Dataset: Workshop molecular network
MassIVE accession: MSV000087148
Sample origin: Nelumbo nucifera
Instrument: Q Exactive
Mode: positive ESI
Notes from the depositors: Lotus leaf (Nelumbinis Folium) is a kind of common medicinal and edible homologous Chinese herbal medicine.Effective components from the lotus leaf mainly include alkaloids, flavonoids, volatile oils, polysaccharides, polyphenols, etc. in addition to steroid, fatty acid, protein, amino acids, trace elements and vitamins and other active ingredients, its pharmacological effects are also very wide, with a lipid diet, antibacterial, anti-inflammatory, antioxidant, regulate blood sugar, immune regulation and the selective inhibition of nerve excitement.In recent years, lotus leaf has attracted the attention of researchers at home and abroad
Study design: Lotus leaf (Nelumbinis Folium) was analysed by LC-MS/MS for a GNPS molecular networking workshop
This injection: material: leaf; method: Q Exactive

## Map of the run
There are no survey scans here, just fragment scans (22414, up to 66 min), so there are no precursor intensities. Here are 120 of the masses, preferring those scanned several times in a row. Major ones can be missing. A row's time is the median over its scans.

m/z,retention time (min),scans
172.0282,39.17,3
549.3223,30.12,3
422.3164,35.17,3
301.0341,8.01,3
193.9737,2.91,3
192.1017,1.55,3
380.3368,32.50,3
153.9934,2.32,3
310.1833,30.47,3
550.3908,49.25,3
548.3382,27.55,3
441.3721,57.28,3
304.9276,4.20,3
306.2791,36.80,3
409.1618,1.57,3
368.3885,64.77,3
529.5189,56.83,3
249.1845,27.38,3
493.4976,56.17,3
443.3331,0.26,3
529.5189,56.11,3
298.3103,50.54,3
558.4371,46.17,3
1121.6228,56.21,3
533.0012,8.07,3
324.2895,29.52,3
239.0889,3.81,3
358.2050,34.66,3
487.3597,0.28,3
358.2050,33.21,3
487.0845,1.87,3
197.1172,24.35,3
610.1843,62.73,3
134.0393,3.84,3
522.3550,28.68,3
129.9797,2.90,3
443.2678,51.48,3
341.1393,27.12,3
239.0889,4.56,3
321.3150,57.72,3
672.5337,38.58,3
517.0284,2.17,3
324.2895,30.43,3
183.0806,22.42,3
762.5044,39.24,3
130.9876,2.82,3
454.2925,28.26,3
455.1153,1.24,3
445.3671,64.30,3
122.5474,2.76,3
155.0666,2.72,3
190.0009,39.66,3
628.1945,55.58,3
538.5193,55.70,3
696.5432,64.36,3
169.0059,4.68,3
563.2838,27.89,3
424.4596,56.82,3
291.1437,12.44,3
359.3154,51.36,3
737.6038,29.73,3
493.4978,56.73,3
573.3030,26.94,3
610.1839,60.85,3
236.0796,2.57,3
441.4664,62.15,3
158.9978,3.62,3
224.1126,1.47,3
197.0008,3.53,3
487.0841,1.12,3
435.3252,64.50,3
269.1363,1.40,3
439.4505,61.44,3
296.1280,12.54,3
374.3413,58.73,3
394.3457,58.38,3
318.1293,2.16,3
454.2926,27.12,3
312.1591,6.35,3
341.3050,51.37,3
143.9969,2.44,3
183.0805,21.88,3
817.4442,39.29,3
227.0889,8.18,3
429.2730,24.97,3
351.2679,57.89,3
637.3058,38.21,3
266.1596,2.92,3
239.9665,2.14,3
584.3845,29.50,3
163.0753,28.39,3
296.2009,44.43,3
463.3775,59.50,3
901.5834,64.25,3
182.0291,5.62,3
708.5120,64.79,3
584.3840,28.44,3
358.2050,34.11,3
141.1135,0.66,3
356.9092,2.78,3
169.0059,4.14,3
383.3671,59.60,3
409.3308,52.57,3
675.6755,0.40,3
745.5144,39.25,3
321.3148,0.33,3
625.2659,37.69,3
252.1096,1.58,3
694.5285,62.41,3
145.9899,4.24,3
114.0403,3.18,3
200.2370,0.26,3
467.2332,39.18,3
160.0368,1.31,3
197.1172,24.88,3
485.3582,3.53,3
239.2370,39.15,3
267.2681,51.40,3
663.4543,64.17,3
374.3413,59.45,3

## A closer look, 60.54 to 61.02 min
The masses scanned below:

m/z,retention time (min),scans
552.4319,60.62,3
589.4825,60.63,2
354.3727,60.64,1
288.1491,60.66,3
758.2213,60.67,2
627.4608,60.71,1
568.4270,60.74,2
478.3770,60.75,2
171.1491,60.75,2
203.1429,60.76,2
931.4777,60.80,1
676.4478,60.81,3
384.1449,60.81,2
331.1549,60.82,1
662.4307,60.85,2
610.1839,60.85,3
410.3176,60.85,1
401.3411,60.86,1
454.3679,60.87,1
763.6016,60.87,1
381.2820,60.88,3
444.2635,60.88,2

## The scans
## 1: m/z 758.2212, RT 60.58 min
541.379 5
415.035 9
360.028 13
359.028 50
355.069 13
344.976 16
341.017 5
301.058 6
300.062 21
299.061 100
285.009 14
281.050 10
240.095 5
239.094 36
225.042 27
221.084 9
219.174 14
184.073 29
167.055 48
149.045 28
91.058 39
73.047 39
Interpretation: Reads as siloxane background ion.

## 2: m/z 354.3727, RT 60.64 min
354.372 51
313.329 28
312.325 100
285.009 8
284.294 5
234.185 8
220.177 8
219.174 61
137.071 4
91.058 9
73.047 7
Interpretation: Ion formula probably C23H48NO+.

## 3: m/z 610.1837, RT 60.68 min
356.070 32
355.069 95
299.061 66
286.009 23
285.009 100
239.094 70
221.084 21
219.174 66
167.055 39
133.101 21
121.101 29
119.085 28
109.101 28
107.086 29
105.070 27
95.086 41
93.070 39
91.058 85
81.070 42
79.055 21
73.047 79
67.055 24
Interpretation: Reads as siloxane background ion. A better scan would help confirm this.

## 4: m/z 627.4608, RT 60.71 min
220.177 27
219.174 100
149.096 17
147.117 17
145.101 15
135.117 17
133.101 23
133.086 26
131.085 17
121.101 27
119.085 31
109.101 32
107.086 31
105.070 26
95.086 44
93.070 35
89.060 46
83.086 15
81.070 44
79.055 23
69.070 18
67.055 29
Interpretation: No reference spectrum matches. No confident formula. Low-mass fragments fit 147.117 C11H15+, 145.101 C11H13+, 135.117 C10H15+, 133.101 C10H13+, 133.086 C6H13O3+, 131.085 C10H11+, 121.101 C9H13+, 119.085 C9H11+, 109.101 C8H13+, 107.086 C8H11+, 105.070 C8H9+, 95.086 C7H11+, 93.070 C7H9+, 89.060 C4H9O2+, 83.086 C6H11+, 81.070 C6H9+, 79.055 C6H7+.

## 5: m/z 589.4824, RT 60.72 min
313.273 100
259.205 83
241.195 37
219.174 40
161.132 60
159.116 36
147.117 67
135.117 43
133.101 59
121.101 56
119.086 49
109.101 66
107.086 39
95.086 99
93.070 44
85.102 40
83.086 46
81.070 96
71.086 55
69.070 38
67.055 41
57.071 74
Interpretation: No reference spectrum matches. No confident formula. Low-mass fragments fit 161.132 C12H17+, 147.117 C11H15+, 135.117 C10H15+, 133.101 C10H13+, 121.101 C9H13+, 119.086 C9H11+, 109.101 C8H13+, 107.086 C8H11+, 95.086 C7H11+, 93.070 C7H9+, 85.102 C6H13+, 83.086 C6H11+, 81.070 C6H9+, 71.086 C5H11+, 69.070 C5H9+, 67.055 C5H7+.

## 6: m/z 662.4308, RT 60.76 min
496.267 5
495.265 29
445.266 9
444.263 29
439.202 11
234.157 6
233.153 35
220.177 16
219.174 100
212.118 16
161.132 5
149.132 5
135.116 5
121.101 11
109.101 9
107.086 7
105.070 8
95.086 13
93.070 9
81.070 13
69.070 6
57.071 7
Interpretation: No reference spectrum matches. No confident formula. Low-mass fragments fit 161.132 C12H17+, 121.101 C9H13+, 109.101 C8H13+, 107.086 C8H11+, 105.070 C8H9+, 95.086 C7H11+, 93.070 C7H9+, 81.070 C6H9+.

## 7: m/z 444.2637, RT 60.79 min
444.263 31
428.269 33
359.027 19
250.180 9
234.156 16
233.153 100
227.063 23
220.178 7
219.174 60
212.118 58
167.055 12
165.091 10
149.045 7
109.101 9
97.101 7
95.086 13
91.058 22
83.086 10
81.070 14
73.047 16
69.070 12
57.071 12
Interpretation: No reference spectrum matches. No confident formula. Low-mass fragments fit 149.045 C5H9O5+, 109.101 C8H13+, 97.101 C7H13+, 95.086 C7H11+, 83.086 C6H11+, 81.070 C6H9+.

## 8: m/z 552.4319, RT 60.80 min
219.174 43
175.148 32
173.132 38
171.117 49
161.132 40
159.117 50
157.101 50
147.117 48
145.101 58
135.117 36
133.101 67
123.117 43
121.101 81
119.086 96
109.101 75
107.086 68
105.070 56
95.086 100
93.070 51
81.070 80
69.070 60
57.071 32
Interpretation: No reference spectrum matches. No confident formula. Low-mass fragments fit 171.117 C13H15+, 159.117 C12H15+, 157.101 C12H13+, 147.117 C11H15+, 145.101 C11H13+, 135.117 C10H15+, 133.101 C10H13+, 123.117 C9H15+, 121.101 C9H13+, 119.086 C9H11+, 109.101 C8H13+, 107.086 C8H11+, 105.070 C8H9+, 95.086 C7H11+, 93.070 C7H9+, 81.070 C6H9+.

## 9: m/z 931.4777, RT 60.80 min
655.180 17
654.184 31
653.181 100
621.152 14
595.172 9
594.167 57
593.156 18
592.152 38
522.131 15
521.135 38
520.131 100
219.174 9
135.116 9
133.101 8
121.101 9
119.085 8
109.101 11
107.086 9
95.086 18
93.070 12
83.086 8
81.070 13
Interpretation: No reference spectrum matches. No confident formula. Low-mass fragments fit 121.101 C9H13+, 119.085 C9H11+, 109.101 C8H13+, 107.086 C8H11+, 95.086 C7H11+, 93.070 C7H9+, 83.086 C6H11+, 81.070 C6H9+.

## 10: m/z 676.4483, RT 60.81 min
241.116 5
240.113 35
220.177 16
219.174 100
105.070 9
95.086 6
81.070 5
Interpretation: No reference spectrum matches. No confident formula. Low-mass fragments fit 105.070 C8H9+, 95.086 C7H11+, 81.070 C6H9+.

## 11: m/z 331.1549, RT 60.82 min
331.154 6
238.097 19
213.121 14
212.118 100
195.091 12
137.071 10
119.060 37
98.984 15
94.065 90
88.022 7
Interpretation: Ion formula probably C20H19N4O+. Class: Benzene and substituted derivatives.
Ranked candidates for C20H18N4O [M+H]+: 1-(N,N'-diphenylcarbamimidoyl)-3-phenylurea, O=C(NC(=Nc1ccccc1)Nc1ccccc1)Nc1ccccc1 0.34; other 0.66
Annotated peaks: 94.065 = C6H8N+; 119.060 = C7H7N2+; 137.071 = C7H9N2O+; 195.091 = C13H11N2+; 212.118 = C13H14N3+; 238.097 = C14H12N3O+ (loss of C6H7N); 331.154 = C20H19N4O+ precursor

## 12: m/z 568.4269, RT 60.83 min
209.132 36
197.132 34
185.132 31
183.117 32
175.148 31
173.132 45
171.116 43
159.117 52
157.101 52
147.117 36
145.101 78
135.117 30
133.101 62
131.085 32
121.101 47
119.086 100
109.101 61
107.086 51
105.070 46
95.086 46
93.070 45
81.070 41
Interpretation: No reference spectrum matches. No confident formula. Low-mass fragments fit 159.117 C12H15+, 157.101 C12H13+, 147.117 C11H15+, 145.101 C11H13+, 135.117 C10H15+, 133.101 C10H13+, 131.085 C10H11+, 121.101 C9H13+, 119.086 C9H11+, 109.101 C8H13+, 107.086 C8H11+, 105.070 C8H9+, 95.086 C7H11+, 93.070 C7H9+, 81.070 C6H9+.

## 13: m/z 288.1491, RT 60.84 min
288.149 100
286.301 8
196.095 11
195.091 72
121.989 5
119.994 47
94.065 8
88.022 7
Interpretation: Tentatively Triphenylguanidine, c1ccc(N=C(Nc2ccccc2)Nc2ccccc2)cc1 or a related isomer (C19H17N3, [M+H]+). Class: Benzene and substituted derivatives.
Ranked candidates for C19H17N3 [M+H]+: Triphenylguanidine, c1ccc(N=C(Nc2ccccc2)Nc2ccccc2)cc1 0.47; C.I. Basic Red 9, N=C1C=CC(=C(c2ccc(N)cc2)c2ccc(N)cc2)C=C1 0.03; other 0.50
Annotated peaks: 94.065 = C6H8N+; 195.091 = C13H11N2+ (loss of C6H7N); 288.149 = C19H18N3+ precursor

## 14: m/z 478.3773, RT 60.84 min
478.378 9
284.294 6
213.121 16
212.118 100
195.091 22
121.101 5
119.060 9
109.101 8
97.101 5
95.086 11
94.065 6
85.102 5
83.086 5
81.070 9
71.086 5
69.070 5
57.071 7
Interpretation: Ion C31H48N3O+, likely [M+H]+ of C31H47N3O; structure open. Class: Benzene and substituted derivatives.
Ranked candidates for C31H47N3O [M+H]+: CCCCCCCCCCCCCCCCCC(=O)NC(=Nc1ccccc1)Nc1ccccc1 (in silico) 0.20; other 0.80
Annotated peaks: 57.071 = C4H9+; 69.070 = C5H9+; 71.086 = C5H11+; 81.070 = C6H9+; 83.086 = C6H11+; 85.102 = C6H13+; 94.065 = C6H8N+; 95.086 = C7H11+; 97.101 = C7H13+; 109.101 = C8H13+; 119.060 = C7H7N2+; 121.101 = C9H13+; 195.091 = C13H11N2+; 212.118 = C13H14N3+; 478.378 = C31H48N3O+ precursor

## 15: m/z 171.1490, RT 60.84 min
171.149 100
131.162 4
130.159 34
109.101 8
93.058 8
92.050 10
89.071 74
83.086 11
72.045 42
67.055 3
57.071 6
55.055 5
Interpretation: [M+H]+ of C9H18N2O; best candidate, uncertain: 3-Cyclohexyl-1,1-dimethylurea, CN(C)C(=O)NC1CCCCC1.
Ranked candidates for C9H18N2O [M+H]+: 3-Cyclohexyl-1,1-dimethylurea, CN(C)C(=O)NC1CCCCC1 0.52; other 0.48
Annotated peaks: 55.055 = C4H7+; 57.071 = C4H9+; 67.055 = C5H7+; 72.045 = C3H6NO+ (loss of C6H13N); 83.086 = C6H11+ (loss of C3H8N2O); 89.071 = C3H9N2O+ (loss of C6H10); 92.050 = C6H6N+; 93.058 = C6H7N+•; 109.101 = C8H13+ (loss of CH6N2O); 171.149 = C9H19N2O+ precursor

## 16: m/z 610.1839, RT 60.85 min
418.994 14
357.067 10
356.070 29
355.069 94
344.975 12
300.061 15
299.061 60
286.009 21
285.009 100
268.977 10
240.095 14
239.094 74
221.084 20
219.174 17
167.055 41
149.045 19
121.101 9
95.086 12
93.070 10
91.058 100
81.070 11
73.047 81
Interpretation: Reads as siloxane background ion.

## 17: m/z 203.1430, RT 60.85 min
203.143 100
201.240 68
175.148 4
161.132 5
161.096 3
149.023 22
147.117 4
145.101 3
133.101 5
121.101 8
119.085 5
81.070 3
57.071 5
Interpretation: Ion formula probably C14H19O+.

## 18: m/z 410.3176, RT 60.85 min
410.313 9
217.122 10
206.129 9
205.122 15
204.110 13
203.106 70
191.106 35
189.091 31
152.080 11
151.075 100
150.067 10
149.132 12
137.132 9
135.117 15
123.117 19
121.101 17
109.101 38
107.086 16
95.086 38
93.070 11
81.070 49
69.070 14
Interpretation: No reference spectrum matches. No confident formula. Low-mass fragments fit 137.132 C10H17+, 135.117 C10H15+, 123.117 C9H15+, 121.101 C9H13+, 109.101 C8H13+, 107.086 C8H11+, 95.086 C7H11+, 93.070 C7H9+, 81.070 C6H9+.

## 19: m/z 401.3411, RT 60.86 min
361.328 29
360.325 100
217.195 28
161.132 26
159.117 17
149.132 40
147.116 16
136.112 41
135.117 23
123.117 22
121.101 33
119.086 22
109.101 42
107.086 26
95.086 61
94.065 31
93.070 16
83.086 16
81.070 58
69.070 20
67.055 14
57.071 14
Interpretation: Composition C27H45O2+; not identified further.
Annotated peaks: 57.071 = C4H9+; 67.055 = C5H7+; 69.070 = C5H9+; 81.070 = C6H9+; 83.086 = C6H11+; 93.070 = C7H9+; 95.086 = C7H11+; 107.086 = C8H11+; 109.101 = C8H13+; 119.086 = C9H11+; 121.101 = C9H13+; 123.117 = C9H15+; 135.117 = C10H15+; 147.116 = C11H15+; 149.132 = C11H17+; 159.117 = C12H15+; 161.132 = C12H17+; 217.195 = C16H25+

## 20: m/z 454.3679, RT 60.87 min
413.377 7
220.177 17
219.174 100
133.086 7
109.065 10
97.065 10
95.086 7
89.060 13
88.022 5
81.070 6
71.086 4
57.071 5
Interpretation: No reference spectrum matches. Candidate ion formulas, none certain: C30H48NO2+, score 0.76. Assuming C30H48NO2+: assigned ions: 219.174 C15H23O+, 109.065 C7H9O+, 97.065 C6H9O+, 95.086 C7H11+, 81.070 C6H9+, 71.086 C5H11+, 57.071 C4H9+.

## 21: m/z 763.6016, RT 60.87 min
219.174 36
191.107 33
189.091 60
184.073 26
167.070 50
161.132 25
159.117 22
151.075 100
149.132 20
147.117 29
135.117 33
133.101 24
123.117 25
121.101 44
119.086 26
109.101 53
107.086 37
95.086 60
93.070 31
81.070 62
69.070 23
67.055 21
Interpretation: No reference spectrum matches. No confident formula. Low-mass fragments fit 159.117 C12H15+, 147.117 C11H15+, 135.117 C10H15+, 123.117 C9H15+, 121.101 C9H13+, 119.086 C9H11+, 109.101 C8H13+, 107.086 C8H11+, 95.086 C7H11+, 93.070 C7H9+, 81.070 C6H9+, 69.070 C5H9+.

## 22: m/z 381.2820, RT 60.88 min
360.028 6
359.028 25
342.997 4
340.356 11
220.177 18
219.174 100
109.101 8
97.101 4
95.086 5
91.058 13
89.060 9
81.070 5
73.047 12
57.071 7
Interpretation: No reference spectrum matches. No confident formula. Low-mass fragments fit 109.101 C8H13+, 95.086 C7H11+, 89.060 C4H9O2+.

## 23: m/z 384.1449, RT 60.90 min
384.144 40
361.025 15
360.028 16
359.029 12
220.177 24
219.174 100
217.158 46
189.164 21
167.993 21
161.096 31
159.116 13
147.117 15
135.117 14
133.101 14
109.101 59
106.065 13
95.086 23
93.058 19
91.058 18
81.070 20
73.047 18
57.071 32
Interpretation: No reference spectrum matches. No confident formula. Low-mass fragments fit 161.096 C11H13O+, 147.117 C11H15+, 135.117 C10H15+, 133.101 C10H13+, 109.101 C8H13+, 106.065 C7H8N+, 95.086 C7H11+, 81.070 C6H9+.

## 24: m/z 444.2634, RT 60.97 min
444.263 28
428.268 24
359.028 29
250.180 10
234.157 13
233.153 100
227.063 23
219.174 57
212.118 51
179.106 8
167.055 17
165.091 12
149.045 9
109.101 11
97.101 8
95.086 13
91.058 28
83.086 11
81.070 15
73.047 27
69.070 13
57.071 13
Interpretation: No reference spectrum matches. No confident formula. Low-mass fragments fit 149.045 C5H9O5+, 109.101 C8H13+, 97.101 C7H13+, 95.086 C7H11+, 83.086 C6H11+, 81.070 C6H9+.

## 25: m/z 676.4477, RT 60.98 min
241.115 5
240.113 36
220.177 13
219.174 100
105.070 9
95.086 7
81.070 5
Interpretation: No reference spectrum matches. No confident formula. Low-mass fragments fit 105.070 C8H9+, 95.086 C7H11+, 81.070 C6H9+.

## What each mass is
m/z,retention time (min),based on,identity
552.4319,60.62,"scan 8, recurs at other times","not assigned (perhaps background, or a peak's tail)"
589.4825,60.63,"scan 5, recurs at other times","not assigned (perhaps background, or a peak's tail)"
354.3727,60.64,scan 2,tentatively C23H48NO+
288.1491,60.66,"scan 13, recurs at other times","tentatively Triphenylguanidine or an isomer, C19H17N3 [M+H]+, usually a lab contaminant (perhaps background, or a peak's tail)"
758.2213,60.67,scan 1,probably a siloxane background ion
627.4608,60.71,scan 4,not assigned
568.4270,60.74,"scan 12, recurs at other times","not assigned (perhaps background, or a peak's tail)"
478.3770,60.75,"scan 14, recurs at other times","probably C31H47N3O [M+H]+ (perhaps background, or a peak's tail)"
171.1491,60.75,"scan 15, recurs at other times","tentatively 3-Cyclohexyl-1,1-dimethylurea, C9H18N2O [M+H]+ (perhaps background, or a peak's tail)"
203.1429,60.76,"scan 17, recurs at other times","tentatively C14H19O+ (perhaps background, or a peak's tail)"
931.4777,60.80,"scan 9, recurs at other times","not assigned (perhaps background, or a peak's tail)"
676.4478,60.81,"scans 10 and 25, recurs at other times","not assigned (perhaps background, or a peak's tail)"
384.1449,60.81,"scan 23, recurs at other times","not assigned (perhaps background, or a peak's tail)"
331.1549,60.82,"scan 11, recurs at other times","tentatively C20H19N4O+ (perhaps background, or a peak's tail)"
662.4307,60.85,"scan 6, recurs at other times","not assigned (perhaps background, or a peak's tail)"
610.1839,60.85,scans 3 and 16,probably a siloxane background ion
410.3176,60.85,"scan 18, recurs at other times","not assigned (perhaps background, or a peak's tail)"
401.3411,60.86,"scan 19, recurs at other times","C27H45O2+ (perhaps background, or a peak's tail)"
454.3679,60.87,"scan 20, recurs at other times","not assigned (perhaps background, or a peak's tail)"
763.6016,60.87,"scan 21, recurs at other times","not assigned (perhaps background, or a peak's tail)"
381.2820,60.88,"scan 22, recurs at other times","not assigned (perhaps background, or a peak's tail)"
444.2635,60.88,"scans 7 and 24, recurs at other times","not assigned (perhaps background, or a peak's tail)"